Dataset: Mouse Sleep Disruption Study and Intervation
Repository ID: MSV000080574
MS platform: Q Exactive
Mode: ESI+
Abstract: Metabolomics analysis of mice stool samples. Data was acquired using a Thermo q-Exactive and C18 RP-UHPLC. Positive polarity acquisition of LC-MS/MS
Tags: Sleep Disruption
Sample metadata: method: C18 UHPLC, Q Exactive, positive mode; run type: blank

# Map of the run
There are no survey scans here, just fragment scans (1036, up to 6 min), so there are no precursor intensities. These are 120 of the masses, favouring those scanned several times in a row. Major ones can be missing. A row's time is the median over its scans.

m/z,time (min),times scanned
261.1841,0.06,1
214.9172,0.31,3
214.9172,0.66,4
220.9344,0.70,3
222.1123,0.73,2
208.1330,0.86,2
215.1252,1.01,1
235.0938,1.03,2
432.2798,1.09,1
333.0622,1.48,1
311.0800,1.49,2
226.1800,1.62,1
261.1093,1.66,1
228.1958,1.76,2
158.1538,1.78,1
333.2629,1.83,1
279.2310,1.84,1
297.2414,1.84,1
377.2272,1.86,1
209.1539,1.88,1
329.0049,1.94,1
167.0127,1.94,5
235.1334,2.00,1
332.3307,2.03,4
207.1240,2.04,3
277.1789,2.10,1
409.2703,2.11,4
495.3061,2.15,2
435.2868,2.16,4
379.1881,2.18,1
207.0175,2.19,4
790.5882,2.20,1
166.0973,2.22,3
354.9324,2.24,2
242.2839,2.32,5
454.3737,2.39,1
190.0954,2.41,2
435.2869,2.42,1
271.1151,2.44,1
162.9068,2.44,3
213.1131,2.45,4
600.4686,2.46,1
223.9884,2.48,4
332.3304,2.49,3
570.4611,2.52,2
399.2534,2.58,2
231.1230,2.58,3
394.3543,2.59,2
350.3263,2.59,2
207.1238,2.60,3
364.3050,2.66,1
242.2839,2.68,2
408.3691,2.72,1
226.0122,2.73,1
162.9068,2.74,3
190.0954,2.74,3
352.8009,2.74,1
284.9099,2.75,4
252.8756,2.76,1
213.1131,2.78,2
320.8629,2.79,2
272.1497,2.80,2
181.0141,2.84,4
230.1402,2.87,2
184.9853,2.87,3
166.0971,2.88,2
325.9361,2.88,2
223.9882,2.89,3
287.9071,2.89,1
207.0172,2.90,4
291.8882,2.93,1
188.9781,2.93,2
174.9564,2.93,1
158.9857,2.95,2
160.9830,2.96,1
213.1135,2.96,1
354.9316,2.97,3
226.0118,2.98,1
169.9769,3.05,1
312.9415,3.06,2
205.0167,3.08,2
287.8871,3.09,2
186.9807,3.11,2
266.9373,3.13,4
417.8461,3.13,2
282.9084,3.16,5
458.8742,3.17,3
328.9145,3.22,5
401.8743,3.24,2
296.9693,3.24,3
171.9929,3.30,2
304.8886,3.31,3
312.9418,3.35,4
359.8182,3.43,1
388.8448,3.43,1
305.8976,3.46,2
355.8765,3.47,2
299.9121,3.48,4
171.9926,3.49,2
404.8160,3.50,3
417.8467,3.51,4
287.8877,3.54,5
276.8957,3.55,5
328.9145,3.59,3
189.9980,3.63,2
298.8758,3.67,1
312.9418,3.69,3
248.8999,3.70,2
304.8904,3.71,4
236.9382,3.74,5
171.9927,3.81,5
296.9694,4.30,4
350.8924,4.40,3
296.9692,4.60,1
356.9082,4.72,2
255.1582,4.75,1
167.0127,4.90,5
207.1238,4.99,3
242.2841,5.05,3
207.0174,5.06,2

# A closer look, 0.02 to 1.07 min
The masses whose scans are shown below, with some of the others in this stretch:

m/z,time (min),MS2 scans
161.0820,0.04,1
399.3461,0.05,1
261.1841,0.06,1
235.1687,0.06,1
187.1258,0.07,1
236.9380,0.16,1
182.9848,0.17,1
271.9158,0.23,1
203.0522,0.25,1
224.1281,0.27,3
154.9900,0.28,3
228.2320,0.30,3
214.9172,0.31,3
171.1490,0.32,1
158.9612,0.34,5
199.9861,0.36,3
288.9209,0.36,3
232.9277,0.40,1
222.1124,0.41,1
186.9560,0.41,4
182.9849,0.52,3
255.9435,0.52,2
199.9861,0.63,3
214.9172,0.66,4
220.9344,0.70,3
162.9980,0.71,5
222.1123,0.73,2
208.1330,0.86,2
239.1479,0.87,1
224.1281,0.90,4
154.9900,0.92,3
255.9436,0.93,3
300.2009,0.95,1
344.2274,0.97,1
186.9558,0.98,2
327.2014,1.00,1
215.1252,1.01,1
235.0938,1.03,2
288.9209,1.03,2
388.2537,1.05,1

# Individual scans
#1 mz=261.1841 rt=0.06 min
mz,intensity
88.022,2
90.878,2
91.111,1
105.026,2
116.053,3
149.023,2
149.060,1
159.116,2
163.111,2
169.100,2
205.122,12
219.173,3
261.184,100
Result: Best ion formula, uncertain: C17H25O2+. Confidence 0.70.
Fragment ions:
- 149.060 C9H9O2+ (loss of C8H16)
- 159.116 C12H15+ (loss of C5H10O2)
- 163.111 C11H15O+ (loss of C6H10O)
- 205.122 C13H17O2+ (loss of C4H8)
- 219.173 C15H23O+ (loss of C2H2O)
- 261.184 C17H25O2+ (precursor)

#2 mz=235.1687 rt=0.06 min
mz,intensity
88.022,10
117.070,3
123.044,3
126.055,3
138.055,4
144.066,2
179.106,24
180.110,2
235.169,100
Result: Likely formula C15H22O2 ([M+H]+, ion C15H23O2+). This scan alone may not settle the call. Confidence 0.77.
Fragment ions:
- 117.070 C9H9+ (loss of C6H14O2)
- 123.044 C7H7O2+ (loss of C8H16)
- 179.106 C11H15O2+ (loss of C4H8)
- 235.169 C15H23O2+ (precursor)
Candidates for C15H22O2 [M+H]+, with the chance of each:
- 3,5-Ditert-butyl-4-hydroxybenzaldehyde, CC(C)(C)c1cc(C=O)cc(C(C)(C)C)c1O 0.08
- butyl 4-tert-butylbenzoate, CCCCOC(=O)c1ccc(C(C)(C)C)cc1 0.03
- not listed 0.89

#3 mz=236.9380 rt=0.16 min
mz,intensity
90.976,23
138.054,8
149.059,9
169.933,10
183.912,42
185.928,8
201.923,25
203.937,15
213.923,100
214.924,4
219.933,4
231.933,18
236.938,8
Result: Likely inorganic or metal-containing ion. Confidence 0.80.

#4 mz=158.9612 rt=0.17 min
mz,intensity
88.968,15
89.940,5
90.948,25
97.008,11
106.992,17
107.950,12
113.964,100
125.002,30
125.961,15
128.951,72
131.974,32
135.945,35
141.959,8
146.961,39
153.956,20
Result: Likely inorganic or metal-containing ion. Confidence 0.80.

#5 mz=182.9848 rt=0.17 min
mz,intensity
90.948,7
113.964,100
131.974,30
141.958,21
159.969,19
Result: Likely inorganic or metal-containing ion. Confidence 0.80.

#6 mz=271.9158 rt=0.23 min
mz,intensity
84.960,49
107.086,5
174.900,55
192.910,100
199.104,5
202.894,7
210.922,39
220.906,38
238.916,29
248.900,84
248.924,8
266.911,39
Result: Likely inorganic or metal-containing ion. Confidence 0.80.

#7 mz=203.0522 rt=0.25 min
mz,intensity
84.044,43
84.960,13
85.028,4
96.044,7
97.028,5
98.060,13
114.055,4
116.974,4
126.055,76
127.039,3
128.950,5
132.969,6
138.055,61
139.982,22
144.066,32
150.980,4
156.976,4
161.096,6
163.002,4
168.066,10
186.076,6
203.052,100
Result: Best ion formula, uncertain: C6H12NaO6+. This scan alone may not settle the call. Much of the strong signal is not assigned to this ion.

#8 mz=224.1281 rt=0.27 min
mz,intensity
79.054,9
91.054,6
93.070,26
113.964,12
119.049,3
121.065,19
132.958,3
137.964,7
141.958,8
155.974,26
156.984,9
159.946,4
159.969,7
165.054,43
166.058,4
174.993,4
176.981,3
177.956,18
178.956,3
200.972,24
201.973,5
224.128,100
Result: Composition C12H18NO3+; not identified further.

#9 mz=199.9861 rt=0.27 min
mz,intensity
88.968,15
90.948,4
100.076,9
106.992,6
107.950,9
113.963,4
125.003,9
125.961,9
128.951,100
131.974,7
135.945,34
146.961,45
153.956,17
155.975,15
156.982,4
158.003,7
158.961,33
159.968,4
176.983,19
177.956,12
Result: Likely inorganic or metal-containing ion. Confidence 0.80.

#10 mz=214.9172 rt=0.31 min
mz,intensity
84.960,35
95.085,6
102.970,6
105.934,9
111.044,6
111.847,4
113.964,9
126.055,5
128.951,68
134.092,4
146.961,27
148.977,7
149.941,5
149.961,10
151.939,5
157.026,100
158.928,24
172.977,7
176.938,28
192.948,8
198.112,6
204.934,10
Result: Likely inorganic or metal-containing ion. Confidence 0.80.

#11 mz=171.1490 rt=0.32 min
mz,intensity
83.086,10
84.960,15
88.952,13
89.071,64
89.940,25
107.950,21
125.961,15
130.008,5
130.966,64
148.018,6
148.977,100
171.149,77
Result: Best ion formula, uncertain: C9H19N2O+. Much of the strong signal is not assigned to this ion.

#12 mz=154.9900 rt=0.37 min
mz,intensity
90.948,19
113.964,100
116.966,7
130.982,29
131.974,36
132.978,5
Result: Likely inorganic or metal-containing ion. Confidence 0.80.

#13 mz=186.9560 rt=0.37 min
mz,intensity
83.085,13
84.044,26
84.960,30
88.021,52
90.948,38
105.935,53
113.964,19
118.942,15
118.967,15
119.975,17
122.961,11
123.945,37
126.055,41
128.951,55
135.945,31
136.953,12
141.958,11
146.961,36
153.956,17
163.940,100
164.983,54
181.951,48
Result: Likely inorganic or metal-containing ion. Confidence 0.80.

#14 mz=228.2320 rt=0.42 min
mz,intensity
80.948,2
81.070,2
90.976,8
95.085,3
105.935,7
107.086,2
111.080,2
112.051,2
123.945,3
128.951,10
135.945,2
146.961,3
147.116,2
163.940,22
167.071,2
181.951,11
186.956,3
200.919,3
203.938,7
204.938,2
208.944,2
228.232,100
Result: Likely inorganic or metal-containing ion. Confidence 0.80.

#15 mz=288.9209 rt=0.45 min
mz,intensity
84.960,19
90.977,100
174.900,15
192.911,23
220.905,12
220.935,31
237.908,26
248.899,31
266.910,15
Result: Likely inorganic or metal-containing ion. Confidence 0.80.

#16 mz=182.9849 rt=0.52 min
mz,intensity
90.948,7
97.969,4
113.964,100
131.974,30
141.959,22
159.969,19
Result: Likely inorganic or metal-containing ion. Confidence 0.80.

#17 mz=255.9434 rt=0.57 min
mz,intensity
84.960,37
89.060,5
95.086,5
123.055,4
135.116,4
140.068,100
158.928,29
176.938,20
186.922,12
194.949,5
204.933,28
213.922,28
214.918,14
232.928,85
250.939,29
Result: Likely inorganic or metal-containing ion. Confidence 0.80.

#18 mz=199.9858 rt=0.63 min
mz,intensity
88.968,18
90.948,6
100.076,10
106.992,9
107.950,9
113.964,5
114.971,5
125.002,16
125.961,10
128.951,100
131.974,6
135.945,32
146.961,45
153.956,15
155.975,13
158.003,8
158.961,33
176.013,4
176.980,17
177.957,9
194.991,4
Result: Likely inorganic or metal-containing ion. Confidence 0.80.

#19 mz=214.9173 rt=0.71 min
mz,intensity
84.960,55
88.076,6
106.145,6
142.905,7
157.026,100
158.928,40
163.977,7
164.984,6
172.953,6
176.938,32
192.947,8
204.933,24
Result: Likely inorganic or metal-containing ion. Confidence 0.80.

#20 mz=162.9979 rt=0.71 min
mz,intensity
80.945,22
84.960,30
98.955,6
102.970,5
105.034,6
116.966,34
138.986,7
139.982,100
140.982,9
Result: Likely inorganic or metal-containing ion. Confidence 0.80.

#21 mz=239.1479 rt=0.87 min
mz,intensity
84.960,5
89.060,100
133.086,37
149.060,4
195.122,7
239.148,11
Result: Likely pentaethylene glycol, OCCOCCOCCOCCOCCO or a close isomer (C10H22O6, [M+H]+). Confidence 0.81. Likely class: Organooxygen compounds.
Fragment ions:
- 89.060 C4H9O2+ (loss of C6H14O4)
- 133.086 C6H13O3+ (loss of C4H10O3)
- 195.122 C8H19O5+ (loss of C2H4O)
- 239.148 C10H23O6+ (precursor)
Candidates for C10H22O6 [M+H]+, with the chance of each:
- pentaethylene glycol, OCCOCCOCCOCCOCCO 0.42
- not listed 0.58

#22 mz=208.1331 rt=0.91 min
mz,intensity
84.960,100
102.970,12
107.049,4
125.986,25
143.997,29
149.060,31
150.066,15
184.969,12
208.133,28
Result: Best ion formula, uncertain: C12H18NO2+. Much of the strong signal is not assigned to this ion.

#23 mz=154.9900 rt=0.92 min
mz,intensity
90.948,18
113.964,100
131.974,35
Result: Likely inorganic or metal-containing ion. Confidence 0.80.

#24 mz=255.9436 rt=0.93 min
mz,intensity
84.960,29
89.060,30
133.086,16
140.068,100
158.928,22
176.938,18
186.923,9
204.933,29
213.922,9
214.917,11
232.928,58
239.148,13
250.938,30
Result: Likely inorganic or metal-containing ion. Confidence 0.80.

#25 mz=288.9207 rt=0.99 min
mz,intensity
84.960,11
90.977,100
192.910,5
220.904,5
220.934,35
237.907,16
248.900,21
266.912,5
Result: Likely inorganic or metal-containing ion. Confidence 0.80.

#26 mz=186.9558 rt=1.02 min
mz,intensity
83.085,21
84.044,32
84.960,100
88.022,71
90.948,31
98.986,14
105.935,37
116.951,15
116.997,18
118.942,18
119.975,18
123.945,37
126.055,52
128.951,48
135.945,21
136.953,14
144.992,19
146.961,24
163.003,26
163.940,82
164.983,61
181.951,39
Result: Likely inorganic or metal-containing ion. Confidence 0.80.

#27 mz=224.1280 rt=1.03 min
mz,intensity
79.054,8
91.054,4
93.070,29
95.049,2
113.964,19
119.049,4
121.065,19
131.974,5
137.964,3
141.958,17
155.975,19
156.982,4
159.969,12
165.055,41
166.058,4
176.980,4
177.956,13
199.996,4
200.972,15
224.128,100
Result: Best ion formula, uncertain: C12H18NO3+.

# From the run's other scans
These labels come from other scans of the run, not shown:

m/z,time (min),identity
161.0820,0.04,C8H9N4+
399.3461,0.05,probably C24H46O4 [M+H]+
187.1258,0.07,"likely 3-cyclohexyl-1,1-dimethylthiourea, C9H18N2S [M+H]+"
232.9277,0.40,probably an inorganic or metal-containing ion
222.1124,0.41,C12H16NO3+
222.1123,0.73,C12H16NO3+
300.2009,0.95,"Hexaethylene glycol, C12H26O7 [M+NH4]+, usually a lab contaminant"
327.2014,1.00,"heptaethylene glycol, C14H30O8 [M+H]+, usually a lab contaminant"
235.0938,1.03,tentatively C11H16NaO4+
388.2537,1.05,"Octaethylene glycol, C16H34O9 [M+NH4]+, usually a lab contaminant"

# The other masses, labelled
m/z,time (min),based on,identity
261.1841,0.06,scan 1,tentatively C17H25O2+
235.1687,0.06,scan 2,probably C15H22O2 [M+H]+
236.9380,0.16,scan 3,probably an inorganic or metal-containing ion
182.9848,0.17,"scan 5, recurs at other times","probably an inorganic or metal-containing ion (perhaps background, or a peak's tail)"
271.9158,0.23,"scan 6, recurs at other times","probably an inorganic or metal-containing ion (perhaps background, or a peak's tail)"
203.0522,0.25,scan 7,tentatively C6H12NaO6+ (the spectrum may be mixed)
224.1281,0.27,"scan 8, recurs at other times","probably C12H18NO3+ (perhaps background, or a peak's tail)"
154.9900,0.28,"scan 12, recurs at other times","probably an inorganic or metal-containing ion (perhaps background, or a peak's tail)"
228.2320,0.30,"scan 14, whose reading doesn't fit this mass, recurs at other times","unknown (perhaps background, or a peak's tail)"
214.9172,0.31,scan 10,probably an inorganic or metal-containing ion
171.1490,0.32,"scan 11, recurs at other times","tentatively C9H19N2O+ (the spectrum may be mixed) (perhaps background, or a peak's tail)"
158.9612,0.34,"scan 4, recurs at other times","probably an inorganic or metal-containing ion (perhaps background, or a peak's tail)"
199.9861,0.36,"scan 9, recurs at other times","probably an inorganic or metal-containing ion (perhaps background, or a peak's tail)"
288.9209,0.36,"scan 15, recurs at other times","probably an inorganic or metal-containing ion (perhaps background, or a peak's tail)"
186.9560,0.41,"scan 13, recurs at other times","probably an inorganic or metal-containing ion (perhaps background, or a peak's tail)"
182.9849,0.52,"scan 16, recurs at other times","probably an inorganic or metal-containing ion (perhaps background, or a peak's tail)"
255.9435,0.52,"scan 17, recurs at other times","probably an inorganic or metal-containing ion (perhaps background, or a peak's tail)"
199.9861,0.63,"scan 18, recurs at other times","probably an inorganic or metal-containing ion (perhaps background, or a peak's tail)"
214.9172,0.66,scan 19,probably an inorganic or metal-containing ion
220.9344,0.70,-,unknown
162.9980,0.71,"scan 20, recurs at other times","probably an inorganic or metal-containing ion (perhaps background, or a peak's tail)"
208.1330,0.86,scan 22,tentatively C12H18NO2+ (the spectrum may be mixed)
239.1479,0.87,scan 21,"likely pentaethylene glycol or an isomer, C10H22O6 [M+H]+, usually a lab contaminant"
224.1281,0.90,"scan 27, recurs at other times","tentatively C12H18NO3+ (perhaps background, or a peak's tail)"
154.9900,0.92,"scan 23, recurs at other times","probably an inorganic or metal-containing ion (perhaps background, or a peak's tail)"
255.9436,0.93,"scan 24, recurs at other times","probably an inorganic or metal-containing ion (perhaps background, or a peak's tail)"
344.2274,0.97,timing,"probably [M+NH4]+ of the molecule that gives 327.2014 (heptaethylene glycol), usually a lab contaminant"
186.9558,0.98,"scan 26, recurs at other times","probably an inorganic or metal-containing ion (perhaps background, or a peak's tail)"
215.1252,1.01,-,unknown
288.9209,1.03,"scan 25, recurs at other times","probably an inorganic or metal-containing ion (perhaps background, or a peak's tail)"

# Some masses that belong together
- At 1.00 min, 2 masses probably come from one molecule, heptaethylene glycol (C14H30O8), usually a lab contaminant: 327.2014 [M+H]+ and 344.2274 [M+NH4]+.